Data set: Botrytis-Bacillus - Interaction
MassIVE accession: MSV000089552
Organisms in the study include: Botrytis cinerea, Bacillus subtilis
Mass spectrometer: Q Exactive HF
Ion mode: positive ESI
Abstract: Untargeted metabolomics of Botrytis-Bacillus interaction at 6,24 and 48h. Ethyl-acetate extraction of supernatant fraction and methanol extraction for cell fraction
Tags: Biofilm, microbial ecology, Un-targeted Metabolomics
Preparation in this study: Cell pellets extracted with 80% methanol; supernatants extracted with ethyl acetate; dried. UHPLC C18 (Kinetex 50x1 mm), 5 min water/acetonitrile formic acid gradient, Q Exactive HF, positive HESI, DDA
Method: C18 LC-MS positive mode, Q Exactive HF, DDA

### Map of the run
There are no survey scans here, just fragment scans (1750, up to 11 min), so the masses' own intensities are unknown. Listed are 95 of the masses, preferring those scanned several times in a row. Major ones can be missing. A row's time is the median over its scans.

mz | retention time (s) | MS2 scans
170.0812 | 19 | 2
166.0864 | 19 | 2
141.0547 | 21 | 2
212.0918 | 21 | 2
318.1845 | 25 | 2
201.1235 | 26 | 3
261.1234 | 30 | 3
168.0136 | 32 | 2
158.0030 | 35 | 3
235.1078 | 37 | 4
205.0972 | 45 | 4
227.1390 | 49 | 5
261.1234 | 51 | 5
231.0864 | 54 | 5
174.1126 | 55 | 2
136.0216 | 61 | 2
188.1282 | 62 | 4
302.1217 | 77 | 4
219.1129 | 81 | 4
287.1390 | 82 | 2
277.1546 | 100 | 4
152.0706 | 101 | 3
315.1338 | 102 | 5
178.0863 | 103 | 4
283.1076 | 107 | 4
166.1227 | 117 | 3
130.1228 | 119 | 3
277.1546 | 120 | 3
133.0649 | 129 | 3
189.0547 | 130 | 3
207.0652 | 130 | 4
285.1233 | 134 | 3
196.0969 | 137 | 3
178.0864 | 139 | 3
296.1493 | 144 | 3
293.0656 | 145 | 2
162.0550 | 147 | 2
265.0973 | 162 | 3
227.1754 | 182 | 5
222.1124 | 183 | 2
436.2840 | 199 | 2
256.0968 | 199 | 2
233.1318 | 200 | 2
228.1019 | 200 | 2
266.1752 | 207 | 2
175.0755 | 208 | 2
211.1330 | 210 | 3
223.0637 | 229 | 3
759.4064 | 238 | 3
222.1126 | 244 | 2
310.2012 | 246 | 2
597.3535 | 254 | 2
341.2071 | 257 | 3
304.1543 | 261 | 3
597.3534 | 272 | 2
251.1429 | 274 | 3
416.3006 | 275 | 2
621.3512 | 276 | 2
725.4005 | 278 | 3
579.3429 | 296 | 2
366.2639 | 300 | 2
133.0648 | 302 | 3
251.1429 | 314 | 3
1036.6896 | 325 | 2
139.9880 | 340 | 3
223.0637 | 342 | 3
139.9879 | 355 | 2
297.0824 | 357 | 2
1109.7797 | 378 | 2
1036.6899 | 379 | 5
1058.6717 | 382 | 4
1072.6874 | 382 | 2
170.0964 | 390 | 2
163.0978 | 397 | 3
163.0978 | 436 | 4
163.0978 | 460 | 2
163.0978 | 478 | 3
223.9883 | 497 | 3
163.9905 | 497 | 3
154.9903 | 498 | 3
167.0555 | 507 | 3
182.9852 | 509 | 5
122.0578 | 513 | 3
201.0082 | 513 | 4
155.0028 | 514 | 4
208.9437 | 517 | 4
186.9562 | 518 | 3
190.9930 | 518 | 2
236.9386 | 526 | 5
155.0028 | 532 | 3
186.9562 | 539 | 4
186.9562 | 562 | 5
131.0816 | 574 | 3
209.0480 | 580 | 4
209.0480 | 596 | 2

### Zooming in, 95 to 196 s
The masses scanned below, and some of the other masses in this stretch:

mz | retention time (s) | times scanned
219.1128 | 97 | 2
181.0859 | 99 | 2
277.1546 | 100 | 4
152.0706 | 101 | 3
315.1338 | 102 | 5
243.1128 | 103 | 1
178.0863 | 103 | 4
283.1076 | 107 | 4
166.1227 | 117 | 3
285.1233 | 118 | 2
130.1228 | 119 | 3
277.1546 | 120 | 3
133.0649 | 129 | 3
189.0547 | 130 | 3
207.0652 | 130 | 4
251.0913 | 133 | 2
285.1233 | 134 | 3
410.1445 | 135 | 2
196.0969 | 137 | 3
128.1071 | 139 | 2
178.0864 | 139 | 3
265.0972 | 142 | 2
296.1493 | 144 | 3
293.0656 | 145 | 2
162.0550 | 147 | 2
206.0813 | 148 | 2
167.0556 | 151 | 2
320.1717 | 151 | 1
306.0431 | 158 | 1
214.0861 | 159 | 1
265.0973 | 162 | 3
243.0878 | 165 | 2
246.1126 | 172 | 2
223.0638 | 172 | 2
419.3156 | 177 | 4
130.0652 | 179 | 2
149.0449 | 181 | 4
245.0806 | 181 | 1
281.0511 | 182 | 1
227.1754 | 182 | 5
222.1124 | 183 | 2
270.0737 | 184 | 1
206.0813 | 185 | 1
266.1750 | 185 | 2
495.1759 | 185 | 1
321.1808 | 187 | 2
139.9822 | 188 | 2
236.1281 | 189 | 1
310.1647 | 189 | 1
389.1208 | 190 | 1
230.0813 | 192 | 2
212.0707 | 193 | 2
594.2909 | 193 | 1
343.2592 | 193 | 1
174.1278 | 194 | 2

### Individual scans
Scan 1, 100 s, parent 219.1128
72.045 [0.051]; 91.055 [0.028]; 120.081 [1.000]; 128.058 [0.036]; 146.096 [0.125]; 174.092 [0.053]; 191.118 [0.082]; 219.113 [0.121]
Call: Ion formula C12H15N2O2+; adduct and structure open. Estimated probability 1.00. Class: Carboxylic acids and derivatives.
Chance of each structure for C12H14N2O2 [M+H]+:
- Cyclo(L-Phe-Ala), CC1NC(=O)C(Cc2ccccc2)NC1=O: 46%
- not listed: 54%
Peaks:
- 72.045: C3H6NO+
- 120.081: C8H10N+ (loss of C4H5NO2)
- 146.096: C10H12N+ (loss of C2H3NO2)
- 174.092: C11H12NO+ (loss of CH3NO)
- 191.118: C11H15N2O+ (loss of CO)
- 219.113: C12H15N2O2+ (precursor)

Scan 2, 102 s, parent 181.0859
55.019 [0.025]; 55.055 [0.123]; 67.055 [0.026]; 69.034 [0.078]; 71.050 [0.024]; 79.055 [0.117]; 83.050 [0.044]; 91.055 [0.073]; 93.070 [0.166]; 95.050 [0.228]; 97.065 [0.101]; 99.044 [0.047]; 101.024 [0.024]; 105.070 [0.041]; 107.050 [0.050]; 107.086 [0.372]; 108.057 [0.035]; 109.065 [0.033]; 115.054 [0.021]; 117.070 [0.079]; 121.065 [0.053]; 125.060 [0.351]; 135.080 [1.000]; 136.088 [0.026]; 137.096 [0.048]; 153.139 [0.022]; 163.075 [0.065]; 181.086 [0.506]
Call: Ion formula C10H13O3+; adduct and structure open. Estimated probability 1.00.
Peaks:
- 55.055: C4H7+
- 69.034: C4H5O+
- 79.055: C6H7+
- 83.050: C5H7O+ (loss of C5H6O2)
- 91.055: C7H7+ (loss of C3H6O3)
- 93.070: C7H9+ (loss of C3H4O3)
- 95.050: C6H7O+ (loss of C4H6O2)
- 97.065: C6H9O+ (loss of C4H4O2)
- 99.044: C5H7O2+ (loss of C5H6O)
- 105.070: C8H9+ (loss of C2H4O3)
- 107.050: C7H7O+ (loss of C3H6O2)
- 107.086: C8H11+ (loss of C2H2O3)
- 117.070: C9H9+ (loss of CH2O2 + H2O)
- 121.065: C8H9O+ (loss of C2H4O2)
- 125.060: C7H9O2+ (loss of C3H4O)
- 135.080: C9H11O+ (loss of CH2O2)
- 137.096: C9H13O+ (loss of CO2)
- 163.075: C10H11O2+ (loss of H2O)
- 181.086: C10H13O3+ (precursor)

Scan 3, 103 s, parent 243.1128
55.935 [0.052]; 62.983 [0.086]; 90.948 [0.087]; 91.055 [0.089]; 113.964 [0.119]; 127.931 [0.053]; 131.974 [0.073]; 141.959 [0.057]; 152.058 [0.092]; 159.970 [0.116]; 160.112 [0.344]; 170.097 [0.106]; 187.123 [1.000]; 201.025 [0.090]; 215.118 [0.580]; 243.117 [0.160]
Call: Ion formula C14H15N2O2+; adduct and structure open. Estimated probability 0.99.
Peaks:
- 91.055: C7H7+
- 160.112: C11H14N+ (loss of C3HNO2)
- 170.097: C12H12N+ (loss of C2H3NO2)
- 187.123: C12H15N2+ (loss of C2O2)
- 215.118: C13H15N2O+ (loss of CO)

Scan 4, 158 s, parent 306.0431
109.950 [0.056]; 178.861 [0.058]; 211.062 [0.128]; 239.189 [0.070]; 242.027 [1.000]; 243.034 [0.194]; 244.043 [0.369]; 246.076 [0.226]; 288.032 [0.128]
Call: Likely formula C14H11NO5S ([M+H]+, ion C14H12NO5S+). Estimated probability 0.87.
Peaks:
- 242.027: C13H8NO2S+ (loss of CH2O2 + H2O)
- 244.043: C13H10NO2S+ (loss of CH2O3)
- 246.076: C13H12NO4+ (loss of COS)

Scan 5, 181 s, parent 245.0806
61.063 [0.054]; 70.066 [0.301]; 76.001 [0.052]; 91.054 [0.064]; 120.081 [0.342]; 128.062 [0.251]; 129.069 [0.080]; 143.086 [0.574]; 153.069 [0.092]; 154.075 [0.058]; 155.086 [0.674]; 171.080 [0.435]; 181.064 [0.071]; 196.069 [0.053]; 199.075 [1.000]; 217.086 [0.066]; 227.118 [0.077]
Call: Neutral losses: CH2O2 to 199.075, C2H2O3 to 171.080. Fragments with one fitting formula: 155.086 C12H11+, 143.086 C11H11+, 91.054 C7H7+, 70.066 C4H8N+. Formula: undetermined. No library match.

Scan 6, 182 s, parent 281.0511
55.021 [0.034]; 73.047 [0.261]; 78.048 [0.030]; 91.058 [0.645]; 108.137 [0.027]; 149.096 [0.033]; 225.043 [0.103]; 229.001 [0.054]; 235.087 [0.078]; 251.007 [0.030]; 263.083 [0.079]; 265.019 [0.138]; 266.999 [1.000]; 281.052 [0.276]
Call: Reads as siloxane background ion. Estimated probability 0.95.

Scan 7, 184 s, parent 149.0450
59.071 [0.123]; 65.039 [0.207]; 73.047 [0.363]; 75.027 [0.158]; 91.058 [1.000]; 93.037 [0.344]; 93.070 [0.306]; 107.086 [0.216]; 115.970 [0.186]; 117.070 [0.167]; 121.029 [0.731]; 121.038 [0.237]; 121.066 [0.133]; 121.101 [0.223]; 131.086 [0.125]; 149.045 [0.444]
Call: Formula: undetermined. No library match.

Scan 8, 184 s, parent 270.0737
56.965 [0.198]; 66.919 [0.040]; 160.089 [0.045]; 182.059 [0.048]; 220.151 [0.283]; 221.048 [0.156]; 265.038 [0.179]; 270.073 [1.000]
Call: Best ion formula, uncertain: C13H13NNaO4+. This ion alone may not settle the call.

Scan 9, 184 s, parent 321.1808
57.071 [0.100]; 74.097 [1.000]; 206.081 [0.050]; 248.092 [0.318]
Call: Likely formula C17H24N2O4 ([M+H]+, ion C17H25N2O4+). Estimated probability 0.84.
Peaks:
- 57.071: C4H9+
- 74.097: C4H12N+
- 206.081: C11H12NO3+
- 248.092: C13H14NO4+ (loss of C4H11N)

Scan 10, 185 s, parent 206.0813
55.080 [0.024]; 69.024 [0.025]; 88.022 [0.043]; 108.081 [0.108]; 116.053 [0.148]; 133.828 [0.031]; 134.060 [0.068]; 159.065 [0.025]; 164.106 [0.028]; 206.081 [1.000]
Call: Ion formula C11H12NO3+; adduct and structure open. This scan alone may not settle the call.

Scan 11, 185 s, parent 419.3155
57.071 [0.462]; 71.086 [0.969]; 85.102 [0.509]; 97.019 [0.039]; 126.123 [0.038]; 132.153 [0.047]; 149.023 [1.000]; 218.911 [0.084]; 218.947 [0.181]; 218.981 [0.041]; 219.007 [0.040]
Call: Likely formula C26H42O4 ([M+H]+, ion C26H43O4+). Estimated probability 0.97. Class: Benzene and substituted derivatives.
Peaks:
- 57.071: C4H9+
- 71.086: C5H11+
- 85.102: C6H13+
- 149.023: C8H5O3+

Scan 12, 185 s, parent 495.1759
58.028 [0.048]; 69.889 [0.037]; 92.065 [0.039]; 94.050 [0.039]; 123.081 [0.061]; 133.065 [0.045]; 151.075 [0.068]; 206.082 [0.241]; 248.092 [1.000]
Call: The ion at 248.092 would be the monomer if this is a proton-bound dimer. Ranked ion formulas (unconfirmed): C26H27N2O8+, score 0.79. If right, neutral C26H26N2O8, [M+H]+. Under C26H27N2O8+: assigned ions: 248.092 C13H14NO4+, 206.082 C11H12NO3+, 151.075 C9H11O2+, 133.065 C9H9O+, 123.081 C8H11O+. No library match.

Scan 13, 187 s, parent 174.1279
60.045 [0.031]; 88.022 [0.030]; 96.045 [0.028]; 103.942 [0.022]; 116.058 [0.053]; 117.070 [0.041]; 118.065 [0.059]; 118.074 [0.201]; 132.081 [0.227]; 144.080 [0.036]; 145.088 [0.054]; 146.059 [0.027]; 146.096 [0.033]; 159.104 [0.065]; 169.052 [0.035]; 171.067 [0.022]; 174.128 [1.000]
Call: Likely formula C12H15N ([M+H]+, ion C12H16N+). Estimated probability 0.89.
Chance of each structure for C12H15N [M+H]+:
- 2,2,4-Trimethyl-1,2-dihydroquinoline, CC1=CC(C)(C)Nc2ccccc21: 19%
- not listed: 81%
Peaks:
- 117.070: C9H9+ (loss of C3H7N)
- 118.065: C8H8N+ (loss of C4H8)
- 132.081: C9H10N+ (loss of C3H6)
- 144.080: C10H10N+ (loss of C2H6)
- 145.088: C10H11N+•
- 146.096: C10H12N+ (loss of C2H4)
- 159.104: C11H13N+•
- 174.128: C12H16N+ (precursor)

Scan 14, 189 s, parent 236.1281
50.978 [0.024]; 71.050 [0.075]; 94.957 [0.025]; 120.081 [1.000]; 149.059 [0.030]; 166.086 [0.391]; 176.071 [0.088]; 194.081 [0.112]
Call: [M+H]+ of C13H17NO3; best candidate, uncertain: Phe-C4:0, CCCC(=O)NC(Cc1ccccc1)C(=O)O. Estimated probability 0.52. Class: Carboxylic acids and derivatives.
Chance of each structure for C13H17NO3 [M+H]+:
- Phe-C4:0, CCCC(=O)NC(Cc1ccccc1)C(=O)O: 52%
- 2-(2-methylpropanoylamino)-3-phenylpropanoic acid, CC(C)C(=O)NC(Cc1ccccc1)C(=O)O: 18%
- not listed: 30%
Peaks:
- 71.050: C4H7O+
- 120.081: C8H10N+
- 166.086: C9H12NO2+ (loss of C4H6O)
- 176.071: C10H10NO2+ (loss of C3H8O)
- 194.081: C10H12NO3+ (loss of C3H6)

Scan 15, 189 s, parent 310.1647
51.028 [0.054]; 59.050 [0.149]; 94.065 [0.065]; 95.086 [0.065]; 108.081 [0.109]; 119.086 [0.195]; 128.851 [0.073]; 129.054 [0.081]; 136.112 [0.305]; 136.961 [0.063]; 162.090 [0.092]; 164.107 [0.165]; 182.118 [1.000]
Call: Ion formula C16H24NO5+; adduct and structure open. Estimated probability 0.96.
Peaks:
- 59.050: C3H7O+
- 94.065: C6H8N+
- 95.086: C7H11+
- 108.081: C7H10N+
- 119.086: C9H11+
- 129.054: C6H9O3+
- 136.112: C9H14N+
- 164.107: C10H14NO+
- 182.118: C10H16NO2+

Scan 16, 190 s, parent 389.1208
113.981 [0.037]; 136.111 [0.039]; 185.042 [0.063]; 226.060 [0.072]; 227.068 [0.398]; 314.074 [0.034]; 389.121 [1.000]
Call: Likely formula C18H22O8 ([M+Na]+, ion C18H22NaO8+). Estimated probability 0.75.
Chance of each structure for C18H22O8 [M+Na]+:
- EiM07-15922, Cc1cc(OC2OC(CO)C(O)C(O)C2O)c2c(C)c(C)c(=O)oc2c1: 20%
- EiM07-15878, CCc1cc(=O)oc2cc(C)cc(OC3OC(CO)C(O)C(O)C3O)c12: 13%
- Cc1c(C)c2ccc(OC3OC(CO)C(O)C(O)C3O)c(C)c2oc1=O: 11%
- CCc1cc(=O)oc2c(C)c(OC3OC(CO)C(O)C(O)C3O)ccc12: 8%
- COc1cc2cccc(C)c2c(OC2OC(CO)C(O)C(O)C2O)c1O: 4%
- not listed: 44%
Peaks:
- 185.042: C6H10NaO5+
- 226.060: C12H11NaO3+•
- 227.068: C12H12NaO3+
- 389.121: C18H22NaO8+ (precursor)

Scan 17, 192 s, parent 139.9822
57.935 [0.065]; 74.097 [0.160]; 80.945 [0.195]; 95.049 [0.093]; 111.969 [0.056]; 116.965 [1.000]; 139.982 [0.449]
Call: Reads as inorganic or metal-containing ion. Estimated probability 0.80.

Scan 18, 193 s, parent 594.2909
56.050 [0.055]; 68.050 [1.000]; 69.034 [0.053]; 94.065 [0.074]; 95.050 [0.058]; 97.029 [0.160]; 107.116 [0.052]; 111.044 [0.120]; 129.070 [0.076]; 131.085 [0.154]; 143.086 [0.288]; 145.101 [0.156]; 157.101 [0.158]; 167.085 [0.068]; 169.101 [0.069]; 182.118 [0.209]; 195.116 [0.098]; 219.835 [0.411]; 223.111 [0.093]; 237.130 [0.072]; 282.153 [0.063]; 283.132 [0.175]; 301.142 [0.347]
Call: Fragments with one fitting formula: 169.101 C13H13+, 157.101 C12H13+, 143.086 C11H11+, 131.085 C10H11+, 129.070 C10H9+, 111.044 C6H7O2+, 97.029 C5H5O2+, 95.050 C6H7O+, 94.065 C6H8N+, 69.034 C4H5O+, 68.050 C4H6N+. Formula: undetermined. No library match.

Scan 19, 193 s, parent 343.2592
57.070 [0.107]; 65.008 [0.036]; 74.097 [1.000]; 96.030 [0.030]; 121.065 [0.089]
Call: Ion formula C18H35N2O4+; adduct and structure open. Estimated probability 0.97.
Peaks:
- 57.070: C4H9+
- 74.097: C4H12N+
- 121.065: C8H9O+

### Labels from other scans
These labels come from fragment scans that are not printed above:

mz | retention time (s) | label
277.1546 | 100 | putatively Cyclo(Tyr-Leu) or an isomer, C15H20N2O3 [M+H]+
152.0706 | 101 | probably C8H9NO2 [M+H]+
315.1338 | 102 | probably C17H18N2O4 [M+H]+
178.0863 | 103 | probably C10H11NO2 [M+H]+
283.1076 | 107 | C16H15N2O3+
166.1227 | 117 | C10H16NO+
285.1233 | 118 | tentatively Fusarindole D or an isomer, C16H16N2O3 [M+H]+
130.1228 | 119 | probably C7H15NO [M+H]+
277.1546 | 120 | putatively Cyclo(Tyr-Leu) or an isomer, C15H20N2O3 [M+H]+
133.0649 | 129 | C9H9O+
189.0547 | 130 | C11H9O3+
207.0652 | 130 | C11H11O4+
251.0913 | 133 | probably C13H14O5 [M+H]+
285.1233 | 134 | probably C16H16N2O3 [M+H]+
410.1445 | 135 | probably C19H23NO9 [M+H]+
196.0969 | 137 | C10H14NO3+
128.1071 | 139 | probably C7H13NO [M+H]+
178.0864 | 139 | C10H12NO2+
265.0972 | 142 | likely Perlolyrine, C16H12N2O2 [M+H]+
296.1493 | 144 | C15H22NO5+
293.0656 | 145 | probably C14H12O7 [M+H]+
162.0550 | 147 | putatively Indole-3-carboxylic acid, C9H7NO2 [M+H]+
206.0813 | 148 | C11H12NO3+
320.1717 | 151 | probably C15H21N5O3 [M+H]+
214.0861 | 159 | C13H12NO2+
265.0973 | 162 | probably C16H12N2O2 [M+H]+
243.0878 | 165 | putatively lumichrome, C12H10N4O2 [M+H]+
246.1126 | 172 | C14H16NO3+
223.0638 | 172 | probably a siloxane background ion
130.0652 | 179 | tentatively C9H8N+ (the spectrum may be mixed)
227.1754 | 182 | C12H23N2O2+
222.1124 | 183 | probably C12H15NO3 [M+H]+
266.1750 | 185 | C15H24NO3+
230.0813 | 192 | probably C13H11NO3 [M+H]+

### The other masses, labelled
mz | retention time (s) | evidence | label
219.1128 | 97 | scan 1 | C12H15N2O2+
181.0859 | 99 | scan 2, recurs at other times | C10H13O3+ (perhaps background, or a peak's tail)
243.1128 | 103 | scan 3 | C14H15N2O2+
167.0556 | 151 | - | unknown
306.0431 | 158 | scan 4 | probably C14H11NO5S [M+H]+
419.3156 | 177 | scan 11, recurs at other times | probably C26H42O4 [M+H]+ (perhaps background, or a peak's tail)
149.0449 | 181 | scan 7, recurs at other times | unknown (perhaps background, or a peak's tail)
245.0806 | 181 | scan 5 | unknown
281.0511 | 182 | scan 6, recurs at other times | probably a siloxane background ion (perhaps background, or a peak's tail)
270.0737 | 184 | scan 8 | tentatively C13H13NNaO4+
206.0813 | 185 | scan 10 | probably C11H12NO3+
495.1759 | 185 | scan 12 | unknown
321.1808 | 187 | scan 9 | probably C17H24N2O4 [M+H]+
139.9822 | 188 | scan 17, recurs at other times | probably an inorganic or metal-containing ion (perhaps background, or a peak's tail)
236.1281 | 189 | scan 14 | tentatively Phe-C4:0, C13H17NO3 [M+H]+
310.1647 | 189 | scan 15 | C16H24NO5+
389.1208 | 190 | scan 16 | probably C18H22O8 [M+Na]+
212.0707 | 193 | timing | probably [M+H-H2O]+ of the molecule that gives 230.0813 (C13H11NO3)
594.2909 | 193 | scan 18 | unknown
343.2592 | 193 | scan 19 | C18H35N2O4+
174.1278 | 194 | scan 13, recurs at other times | probably C12H15N [M+H]+ (perhaps background, or a peak's tail)

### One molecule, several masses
- At 192 s, 2 masses probably come from one molecule, C13H11NO3: 230.0813 [M+H]+ and 212.0707 [M+H-H2O]+.